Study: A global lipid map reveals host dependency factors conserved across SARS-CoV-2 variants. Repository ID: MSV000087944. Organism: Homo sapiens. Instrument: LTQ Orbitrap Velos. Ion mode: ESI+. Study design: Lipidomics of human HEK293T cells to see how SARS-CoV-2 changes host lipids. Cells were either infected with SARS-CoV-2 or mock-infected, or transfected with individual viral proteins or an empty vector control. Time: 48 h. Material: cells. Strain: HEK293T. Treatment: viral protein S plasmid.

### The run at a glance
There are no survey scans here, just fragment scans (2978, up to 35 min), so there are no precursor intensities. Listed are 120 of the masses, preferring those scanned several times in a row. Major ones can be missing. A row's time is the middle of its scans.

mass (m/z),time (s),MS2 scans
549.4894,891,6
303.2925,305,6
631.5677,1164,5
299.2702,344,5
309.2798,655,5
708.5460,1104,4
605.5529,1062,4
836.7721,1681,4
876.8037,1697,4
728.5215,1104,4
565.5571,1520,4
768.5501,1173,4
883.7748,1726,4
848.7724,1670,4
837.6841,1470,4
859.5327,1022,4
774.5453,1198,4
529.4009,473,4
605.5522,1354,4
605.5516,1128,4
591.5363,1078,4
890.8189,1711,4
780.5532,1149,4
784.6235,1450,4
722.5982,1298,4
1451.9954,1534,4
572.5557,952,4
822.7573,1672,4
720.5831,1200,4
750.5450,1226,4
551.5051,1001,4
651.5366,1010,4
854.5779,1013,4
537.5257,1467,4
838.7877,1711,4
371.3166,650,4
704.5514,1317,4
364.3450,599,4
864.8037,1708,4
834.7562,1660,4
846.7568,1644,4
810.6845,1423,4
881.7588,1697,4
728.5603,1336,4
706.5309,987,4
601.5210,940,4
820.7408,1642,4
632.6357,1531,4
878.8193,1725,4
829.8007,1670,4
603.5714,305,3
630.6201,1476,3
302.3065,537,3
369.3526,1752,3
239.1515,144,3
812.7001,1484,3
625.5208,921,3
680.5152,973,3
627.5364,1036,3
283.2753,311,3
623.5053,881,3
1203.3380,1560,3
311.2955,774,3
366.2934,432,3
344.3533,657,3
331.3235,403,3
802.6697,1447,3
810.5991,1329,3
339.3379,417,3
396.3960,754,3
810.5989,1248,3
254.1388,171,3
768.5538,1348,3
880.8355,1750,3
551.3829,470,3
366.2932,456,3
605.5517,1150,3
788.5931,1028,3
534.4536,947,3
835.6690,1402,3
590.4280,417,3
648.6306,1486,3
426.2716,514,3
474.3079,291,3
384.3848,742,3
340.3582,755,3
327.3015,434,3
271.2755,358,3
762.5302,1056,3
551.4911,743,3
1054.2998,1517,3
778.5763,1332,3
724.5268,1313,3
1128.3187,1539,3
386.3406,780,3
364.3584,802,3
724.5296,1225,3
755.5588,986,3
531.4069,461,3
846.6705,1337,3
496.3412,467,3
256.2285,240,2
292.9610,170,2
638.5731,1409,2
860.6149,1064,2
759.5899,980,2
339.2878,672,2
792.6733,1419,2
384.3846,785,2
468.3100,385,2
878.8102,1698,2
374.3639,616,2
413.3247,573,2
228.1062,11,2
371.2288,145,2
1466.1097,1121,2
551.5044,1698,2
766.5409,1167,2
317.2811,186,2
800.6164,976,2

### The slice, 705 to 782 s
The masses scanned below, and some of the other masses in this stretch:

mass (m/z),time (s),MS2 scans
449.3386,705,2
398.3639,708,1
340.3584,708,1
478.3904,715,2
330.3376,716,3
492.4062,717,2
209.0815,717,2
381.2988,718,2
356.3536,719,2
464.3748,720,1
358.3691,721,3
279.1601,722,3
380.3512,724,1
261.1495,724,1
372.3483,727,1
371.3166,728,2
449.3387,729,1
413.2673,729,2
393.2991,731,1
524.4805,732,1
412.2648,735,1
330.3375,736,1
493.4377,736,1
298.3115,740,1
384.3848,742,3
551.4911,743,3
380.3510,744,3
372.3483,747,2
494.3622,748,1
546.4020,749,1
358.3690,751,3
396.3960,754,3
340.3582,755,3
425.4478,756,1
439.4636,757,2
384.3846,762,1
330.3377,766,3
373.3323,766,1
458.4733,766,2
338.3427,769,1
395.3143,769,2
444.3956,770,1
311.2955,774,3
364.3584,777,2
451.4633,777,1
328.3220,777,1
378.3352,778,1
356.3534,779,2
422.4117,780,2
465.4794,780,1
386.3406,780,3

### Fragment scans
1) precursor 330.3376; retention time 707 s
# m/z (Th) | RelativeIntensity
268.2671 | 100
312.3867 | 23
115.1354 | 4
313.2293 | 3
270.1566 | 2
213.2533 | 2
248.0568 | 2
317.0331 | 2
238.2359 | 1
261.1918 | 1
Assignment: Tentative composition C20H44NO2+. Some main peaks are unassigned, so the spectrum may be mixed.

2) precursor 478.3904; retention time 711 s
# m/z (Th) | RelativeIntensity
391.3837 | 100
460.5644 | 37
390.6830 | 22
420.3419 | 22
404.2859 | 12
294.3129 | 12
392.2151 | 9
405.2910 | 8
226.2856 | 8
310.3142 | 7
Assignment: Tentative composition C29H52NO4+.

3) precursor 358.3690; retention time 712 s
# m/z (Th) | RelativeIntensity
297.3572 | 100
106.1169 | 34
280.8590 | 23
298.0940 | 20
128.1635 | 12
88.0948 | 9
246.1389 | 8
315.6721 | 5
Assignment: Tentative composition C22H48NO2+.

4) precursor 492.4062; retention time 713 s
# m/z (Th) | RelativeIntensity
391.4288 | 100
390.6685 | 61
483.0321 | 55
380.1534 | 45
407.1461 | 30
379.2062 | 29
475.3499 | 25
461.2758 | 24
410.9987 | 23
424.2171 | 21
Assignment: Tentative composition C30H54NO4+. Some main peaks are unassigned, so the spectrum may be mixed.

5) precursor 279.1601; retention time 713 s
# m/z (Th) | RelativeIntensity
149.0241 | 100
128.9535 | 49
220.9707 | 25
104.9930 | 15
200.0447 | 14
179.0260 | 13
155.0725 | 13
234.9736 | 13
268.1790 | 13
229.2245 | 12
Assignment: Ion formula C16H23O4+; adduct and structure open.

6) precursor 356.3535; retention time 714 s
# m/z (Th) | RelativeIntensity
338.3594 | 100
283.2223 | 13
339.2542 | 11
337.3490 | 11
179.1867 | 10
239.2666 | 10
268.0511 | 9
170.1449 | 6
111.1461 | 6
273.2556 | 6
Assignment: Tentative composition C22H46NO2+. Some main peaks are unassigned, so the spectrum may be mixed.

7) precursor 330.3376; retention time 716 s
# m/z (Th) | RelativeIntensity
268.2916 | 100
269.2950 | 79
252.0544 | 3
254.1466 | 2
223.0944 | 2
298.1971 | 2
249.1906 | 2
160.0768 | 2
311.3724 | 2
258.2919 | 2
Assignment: Tentative composition C20H44NO2+. A better scan would help confirm this. Some main peaks are unassigned, so the spectrum may be mixed.

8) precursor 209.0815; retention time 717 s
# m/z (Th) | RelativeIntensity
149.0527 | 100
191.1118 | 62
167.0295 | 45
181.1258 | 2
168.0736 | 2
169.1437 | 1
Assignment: Tentative composition C11H13O4+. A better scan would help confirm this. Some main peaks are unassigned, so the spectrum may be mixed.

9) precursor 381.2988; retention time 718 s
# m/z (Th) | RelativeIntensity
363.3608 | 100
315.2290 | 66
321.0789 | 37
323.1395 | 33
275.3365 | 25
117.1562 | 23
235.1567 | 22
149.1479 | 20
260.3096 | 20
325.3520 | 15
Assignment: Tentative composition C21H42NaO4+. Another ion of the same compound would help confirm this.

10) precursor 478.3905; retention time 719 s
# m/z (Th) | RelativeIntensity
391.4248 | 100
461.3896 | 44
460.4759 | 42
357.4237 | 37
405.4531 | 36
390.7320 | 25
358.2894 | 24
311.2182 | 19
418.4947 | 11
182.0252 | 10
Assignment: Tentative composition C29H52NO4+. Some main peaks are unassigned, so the spectrum may be mixed.

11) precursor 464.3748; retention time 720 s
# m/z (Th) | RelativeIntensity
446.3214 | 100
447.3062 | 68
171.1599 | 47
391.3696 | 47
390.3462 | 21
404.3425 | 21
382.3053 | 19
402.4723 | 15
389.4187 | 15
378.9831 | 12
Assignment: Tentative composition C28H50NO4+. A better scan would help confirm this. Some main peaks are unassigned, so the spectrum may be mixed.

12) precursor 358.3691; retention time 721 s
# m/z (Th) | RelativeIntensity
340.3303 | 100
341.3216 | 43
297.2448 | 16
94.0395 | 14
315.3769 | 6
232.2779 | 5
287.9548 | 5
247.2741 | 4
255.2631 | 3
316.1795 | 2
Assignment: Tentative composition C22H48NO2+.

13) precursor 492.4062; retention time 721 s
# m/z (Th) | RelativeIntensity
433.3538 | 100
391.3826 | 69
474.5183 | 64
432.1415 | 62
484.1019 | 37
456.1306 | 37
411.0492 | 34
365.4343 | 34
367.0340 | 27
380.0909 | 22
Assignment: Tentative composition C30H54NO4+. A better scan would help confirm this. Some main peaks are unassigned, so the spectrum may be mixed.

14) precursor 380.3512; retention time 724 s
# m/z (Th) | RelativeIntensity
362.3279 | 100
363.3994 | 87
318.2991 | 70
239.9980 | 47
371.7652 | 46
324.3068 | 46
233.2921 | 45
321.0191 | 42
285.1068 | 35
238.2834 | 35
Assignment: Tentative composition C22H47NNaO2+. Another ion of the same compound would help confirm this. Some main peaks are unassigned, so the spectrum may be mixed.

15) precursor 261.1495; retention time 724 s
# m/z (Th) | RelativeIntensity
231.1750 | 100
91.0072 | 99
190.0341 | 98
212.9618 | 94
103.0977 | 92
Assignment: Tentative composition C16H21O3+. A better scan would help confirm this.

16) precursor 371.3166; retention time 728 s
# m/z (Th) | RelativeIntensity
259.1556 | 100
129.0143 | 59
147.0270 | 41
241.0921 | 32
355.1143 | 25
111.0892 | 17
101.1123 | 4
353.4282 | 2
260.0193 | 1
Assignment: Ion formula C22H43O4+; adduct and structure open. A better scan would help confirm this. Some main peaks are unassigned, so the spectrum may be mixed.

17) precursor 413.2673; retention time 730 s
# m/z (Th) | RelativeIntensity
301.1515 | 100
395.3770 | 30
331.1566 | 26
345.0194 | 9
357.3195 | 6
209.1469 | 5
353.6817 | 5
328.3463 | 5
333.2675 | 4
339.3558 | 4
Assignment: Ion formula C24H38NaO4+; adduct and structure open. A better scan would help confirm this. Some main peaks are unassigned, so the spectrum may be mixed.

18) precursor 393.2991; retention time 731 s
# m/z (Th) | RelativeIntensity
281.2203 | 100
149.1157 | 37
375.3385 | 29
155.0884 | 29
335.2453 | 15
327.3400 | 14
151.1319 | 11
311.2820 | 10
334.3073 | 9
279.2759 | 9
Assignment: Ion formula C22H42NaO4+; adduct and structure open. Another ion of the same compound would help confirm this. Some main peaks are unassigned, so the spectrum may be mixed.

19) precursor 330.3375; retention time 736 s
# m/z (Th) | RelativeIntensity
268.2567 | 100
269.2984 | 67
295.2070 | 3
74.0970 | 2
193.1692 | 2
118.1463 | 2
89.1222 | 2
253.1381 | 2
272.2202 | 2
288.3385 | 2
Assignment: Tentative composition C20H44NO2+. Some main peaks are unassigned, so the spectrum may be mixed.

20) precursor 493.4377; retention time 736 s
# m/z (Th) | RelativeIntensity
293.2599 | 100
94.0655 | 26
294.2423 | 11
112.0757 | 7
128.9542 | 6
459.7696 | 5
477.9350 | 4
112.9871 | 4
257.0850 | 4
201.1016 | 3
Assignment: Tentative composition C30H57N2O3+. Estimated probability 0.71.
Peak assignments:
  94.0655 C6H8N+
  112.0757 C6H10NO+
  293.2599 C18H33N2O+

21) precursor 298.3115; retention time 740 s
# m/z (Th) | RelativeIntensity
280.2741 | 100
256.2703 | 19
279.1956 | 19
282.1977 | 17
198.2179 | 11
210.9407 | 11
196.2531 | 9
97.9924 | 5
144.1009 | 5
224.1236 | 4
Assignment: Tentative composition C19H40NO+.

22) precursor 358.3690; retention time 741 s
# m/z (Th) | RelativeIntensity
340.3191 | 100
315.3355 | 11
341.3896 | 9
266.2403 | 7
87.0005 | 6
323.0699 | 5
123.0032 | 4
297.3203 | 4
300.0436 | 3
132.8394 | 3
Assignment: Tentative composition C22H48NO2+. Some main peaks are unassigned, so the spectrum may be mixed.

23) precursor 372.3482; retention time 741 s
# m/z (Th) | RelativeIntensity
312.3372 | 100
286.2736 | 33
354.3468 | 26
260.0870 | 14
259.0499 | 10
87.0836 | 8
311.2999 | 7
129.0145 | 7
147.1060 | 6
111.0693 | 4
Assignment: Tentative composition C22H46NO3+.

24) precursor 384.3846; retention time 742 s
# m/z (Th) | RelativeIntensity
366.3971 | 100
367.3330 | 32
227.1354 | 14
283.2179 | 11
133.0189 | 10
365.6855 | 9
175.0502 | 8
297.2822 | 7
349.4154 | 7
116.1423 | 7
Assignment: Tentative composition C24H50NO2+. Some main peaks are unassigned, so the spectrum may be mixed.

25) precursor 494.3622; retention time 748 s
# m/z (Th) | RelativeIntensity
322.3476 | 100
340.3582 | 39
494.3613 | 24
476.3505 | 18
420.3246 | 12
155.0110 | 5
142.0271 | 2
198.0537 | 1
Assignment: Lipid LPE O-20:1 (C25H52NO6P, [M+H]+); chains and positions are not fixed. Estimated probability 0.91.
Peak assignments:
  155.0110 C3H8O5P+
  322.3476 C22H44N+
  340.3582 C22H46NO+
  420.3246 C22H47NO4P+
  476.3505 C25H51NO5P+
  494.3613 precursor

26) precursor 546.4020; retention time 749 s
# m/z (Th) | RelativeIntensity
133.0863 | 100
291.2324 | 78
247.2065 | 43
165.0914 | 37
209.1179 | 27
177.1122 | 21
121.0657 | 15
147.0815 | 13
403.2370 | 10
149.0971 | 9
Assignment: [M+NH4]+ of C29H52O8; a weak lead is CCCCCCCCCc1ccc(OCCOCCOCCOCCOCCOCCOCCO)cc1 or something close to it. Estimated probability 0.51.
Peak assignments:
  121.0657 C8H9O+
  147.0815 C10H11O+
  149.0971 C10H13O+
  165.0914 C10H13O2+
  209.1179 C12H17O3+
  247.2065 C17H27O+
  291.2324 C19H31O2+
Structure candidates for C29H52O8 [M+NH4]+, most likely first:
  CCCCCCCCCc1ccc(OCCOCCOCCOCCOCCOCCOCCO)cc1: 21%
  CCCCCCC(C)(C)c1ccc(OCCOCCOCCOCCOCCOCCOCCO)cc1: 17%
  other: 62%

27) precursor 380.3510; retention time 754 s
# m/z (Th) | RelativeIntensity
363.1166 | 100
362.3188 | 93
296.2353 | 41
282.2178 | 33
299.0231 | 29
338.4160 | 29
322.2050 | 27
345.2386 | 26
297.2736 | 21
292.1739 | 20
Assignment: Ion formula C22H47NNaO2+; adduct and structure open. Another ion of the same compound would help confirm this. Some main peaks are unassigned, so the spectrum may be mixed.

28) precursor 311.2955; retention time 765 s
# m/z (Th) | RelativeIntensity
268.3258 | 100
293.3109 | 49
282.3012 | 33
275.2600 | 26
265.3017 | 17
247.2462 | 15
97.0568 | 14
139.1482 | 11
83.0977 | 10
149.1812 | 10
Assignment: Tentative composition C20H39O2+. A better scan would help confirm this. Some main peaks are unassigned, so the spectrum may be mixed.

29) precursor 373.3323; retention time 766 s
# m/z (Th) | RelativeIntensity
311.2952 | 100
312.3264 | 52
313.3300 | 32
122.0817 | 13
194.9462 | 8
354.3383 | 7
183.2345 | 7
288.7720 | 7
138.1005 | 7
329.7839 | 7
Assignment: C22H45O4+; most likely C22H44O4 as [M+H]+. No structure assigned. Estimated probability 0.83.
Peak assignments:
  311.2952 C20H39O2+
Structure candidates for C22H44O4 [M+H]+, most likely first:
  2-(2-hydroxyethoxy)ethyl octadecanoate, CCCCCCCCCCCCCCCCCC(=O)OCCOCCO: 17%
  2-(2-hydroxyethoxy)ethyl 16-methylheptadecanoate, CC(C)CCCCCCCCCCCCCCC(=O)OCCOCCO: 3%
  other: 80%

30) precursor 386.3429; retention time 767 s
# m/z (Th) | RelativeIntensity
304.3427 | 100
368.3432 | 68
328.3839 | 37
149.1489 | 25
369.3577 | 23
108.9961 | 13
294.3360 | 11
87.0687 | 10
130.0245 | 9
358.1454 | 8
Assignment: Tentative composition C26H44NO+. A better scan would help confirm this. Some main peaks are unassigned, so the spectrum may be mixed.

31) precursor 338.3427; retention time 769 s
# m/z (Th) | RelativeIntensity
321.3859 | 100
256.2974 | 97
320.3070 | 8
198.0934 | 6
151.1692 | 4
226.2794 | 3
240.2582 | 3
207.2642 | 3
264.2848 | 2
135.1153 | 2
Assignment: Tentative composition C22H44NO+. A better scan would help confirm this. Some main peaks are unassigned, so the spectrum may be mixed.

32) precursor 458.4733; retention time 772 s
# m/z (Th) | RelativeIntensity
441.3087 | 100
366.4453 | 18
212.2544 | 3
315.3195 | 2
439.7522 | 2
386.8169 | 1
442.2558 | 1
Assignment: Tentative composition C32H60N+. A better scan would help confirm this. Some main peaks are unassigned, so the spectrum may be mixed.

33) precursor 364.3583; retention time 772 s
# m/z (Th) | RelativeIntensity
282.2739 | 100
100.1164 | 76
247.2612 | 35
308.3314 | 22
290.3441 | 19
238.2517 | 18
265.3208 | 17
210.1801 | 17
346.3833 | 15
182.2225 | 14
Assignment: Tentative composition C24H46NO+. A better scan would help confirm this. Some main peaks are unassigned, so the spectrum may be mixed.

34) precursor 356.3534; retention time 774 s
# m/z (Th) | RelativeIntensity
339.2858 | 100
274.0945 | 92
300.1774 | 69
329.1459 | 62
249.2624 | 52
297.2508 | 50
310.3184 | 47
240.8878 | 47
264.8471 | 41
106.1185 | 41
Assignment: Tentative composition C22H46NO2+. Some main peaks are unassigned, so the spectrum may be mixed.

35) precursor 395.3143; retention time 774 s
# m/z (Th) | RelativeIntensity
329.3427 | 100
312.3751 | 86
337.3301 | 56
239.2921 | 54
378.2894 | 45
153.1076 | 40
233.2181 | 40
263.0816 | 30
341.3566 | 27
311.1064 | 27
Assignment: Appears at about the same time as scan 29, and the two masses fit one molecule, C22H44O4, as [M+H]+ there and [M+Na]+ here. That would make the ion C22H44NaO4+.

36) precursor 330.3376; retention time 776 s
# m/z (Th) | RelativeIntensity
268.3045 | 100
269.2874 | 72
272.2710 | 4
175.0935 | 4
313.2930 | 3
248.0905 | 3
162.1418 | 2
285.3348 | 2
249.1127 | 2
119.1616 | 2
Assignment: Tentative composition C20H44NO2+. Some main peaks are unassigned, so the spectrum may be mixed.

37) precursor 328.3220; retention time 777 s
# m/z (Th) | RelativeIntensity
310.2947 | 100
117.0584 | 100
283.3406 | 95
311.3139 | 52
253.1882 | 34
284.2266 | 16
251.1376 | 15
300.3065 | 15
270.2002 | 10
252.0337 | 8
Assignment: Tentative composition C20H42NO2+. Some main peaks are unassigned, so the spectrum may be mixed.

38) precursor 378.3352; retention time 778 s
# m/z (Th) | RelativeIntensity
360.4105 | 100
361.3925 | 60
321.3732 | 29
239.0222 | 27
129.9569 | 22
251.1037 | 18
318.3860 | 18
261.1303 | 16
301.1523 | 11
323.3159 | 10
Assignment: Tentative composition C22H45NNaO2+. Another ion of the same compound would help confirm this. Some main peaks are unassigned, so the spectrum may be mixed.

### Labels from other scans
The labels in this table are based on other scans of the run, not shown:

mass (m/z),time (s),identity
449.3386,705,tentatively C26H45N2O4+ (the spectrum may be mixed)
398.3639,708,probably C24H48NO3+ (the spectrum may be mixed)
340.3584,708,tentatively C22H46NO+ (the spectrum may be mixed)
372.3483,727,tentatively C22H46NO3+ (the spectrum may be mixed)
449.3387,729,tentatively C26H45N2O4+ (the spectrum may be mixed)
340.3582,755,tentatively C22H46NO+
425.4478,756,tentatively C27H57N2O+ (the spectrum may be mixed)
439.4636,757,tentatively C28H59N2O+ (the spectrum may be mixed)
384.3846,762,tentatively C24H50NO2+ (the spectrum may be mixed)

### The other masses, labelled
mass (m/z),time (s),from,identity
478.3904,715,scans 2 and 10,tentatively C29H52NO4+
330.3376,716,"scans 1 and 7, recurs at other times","tentatively C20H44NO2+ (the spectrum may be mixed) (perhaps background, or a peak's tail)"
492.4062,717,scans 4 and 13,tentatively C30H54NO4+ (the spectrum may be mixed)
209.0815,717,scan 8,tentatively C11H13O4+ (the spectrum may be mixed)
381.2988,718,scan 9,tentatively C21H42NaO4+
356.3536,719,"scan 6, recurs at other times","tentatively C22H46NO2+ (the spectrum may be mixed) (perhaps background, or a peak's tail)"
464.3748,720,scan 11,tentatively C28H50NO4+ (the spectrum may be mixed)
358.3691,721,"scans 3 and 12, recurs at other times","tentatively C22H48NO2+ (perhaps background, or a peak's tail)"
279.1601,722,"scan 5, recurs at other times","probably C16H23O4+ (perhaps background, or a peak's tail)"
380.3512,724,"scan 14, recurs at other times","tentatively C22H47NNaO2+ (the spectrum may be mixed) (perhaps background, or a peak's tail)"
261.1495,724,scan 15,tentatively C16H21O3+
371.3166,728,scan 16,probably C22H43O4+ (the spectrum may be mixed)
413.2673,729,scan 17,probably C24H38NaO4+ (the spectrum may be mixed)
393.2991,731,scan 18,probably C22H42NaO4+ (the spectrum may be mixed)
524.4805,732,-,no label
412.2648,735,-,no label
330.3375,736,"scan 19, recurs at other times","tentatively C20H44NO2+ (the spectrum may be mixed) (perhaps background, or a peak's tail)"
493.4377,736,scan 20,tentatively C30H57N2O3+
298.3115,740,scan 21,tentatively C19H40NO+
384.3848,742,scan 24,tentatively C24H50NO2+ (the spectrum may be mixed)
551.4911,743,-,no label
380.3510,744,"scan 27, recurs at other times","probably C22H47NNaO2+ (the spectrum may be mixed) (perhaps background, or a peak's tail)"
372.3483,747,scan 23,tentatively C22H46NO3+
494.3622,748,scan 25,"LPE O-20:1, C25H52NO6P [M+H]+"
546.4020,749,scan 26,"tentatively CCCCCCCCCc1ccc(OCCOCCOCCOCCOCCOCCOCCO)cc1 or an isomer, C29H52O8 [M+NH4]+, usually a lab contaminant"
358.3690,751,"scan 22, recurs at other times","tentatively C22H48NO2+ (the spectrum may be mixed) (perhaps background, or a peak's tail)"
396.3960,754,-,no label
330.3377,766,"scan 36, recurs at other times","tentatively C20H44NO2+ (the spectrum may be mixed) (perhaps background, or a peak's tail)"
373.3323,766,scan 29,probably C22H44O4 [M+H]+
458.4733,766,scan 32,tentatively C32H60N+ (the spectrum may be mixed)
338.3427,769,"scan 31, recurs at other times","tentatively C22H44NO+ (the spectrum may be mixed) (perhaps background, or a peak's tail)"
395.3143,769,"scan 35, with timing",probably [M+Na]+ of the molecule that gives 373.3323 (C22H44O4)
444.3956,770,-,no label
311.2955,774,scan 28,tentatively C20H39O2+ (the spectrum may be mixed)
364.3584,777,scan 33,tentatively C24H46NO+ (the spectrum may be mixed)
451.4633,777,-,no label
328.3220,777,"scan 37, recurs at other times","tentatively C20H42NO2+ (the spectrum may be mixed) (perhaps background, or a peak's tail)"
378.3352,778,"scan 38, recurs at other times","tentatively C22H45NNaO2+ (the spectrum may be mixed) (perhaps background, or a peak's tail)"
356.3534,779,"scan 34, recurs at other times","tentatively C22H46NO2+ (the spectrum may be mixed) (perhaps background, or a peak's tail)"
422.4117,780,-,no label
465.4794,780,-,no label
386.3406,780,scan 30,tentatively C26H44NO+ (the spectrum may be mixed)

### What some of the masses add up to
- At 766 s, 2 masses probably come from one molecule, C22H44O4: 373.3323 [M+H]+ and 395.3143 [M+Na]+.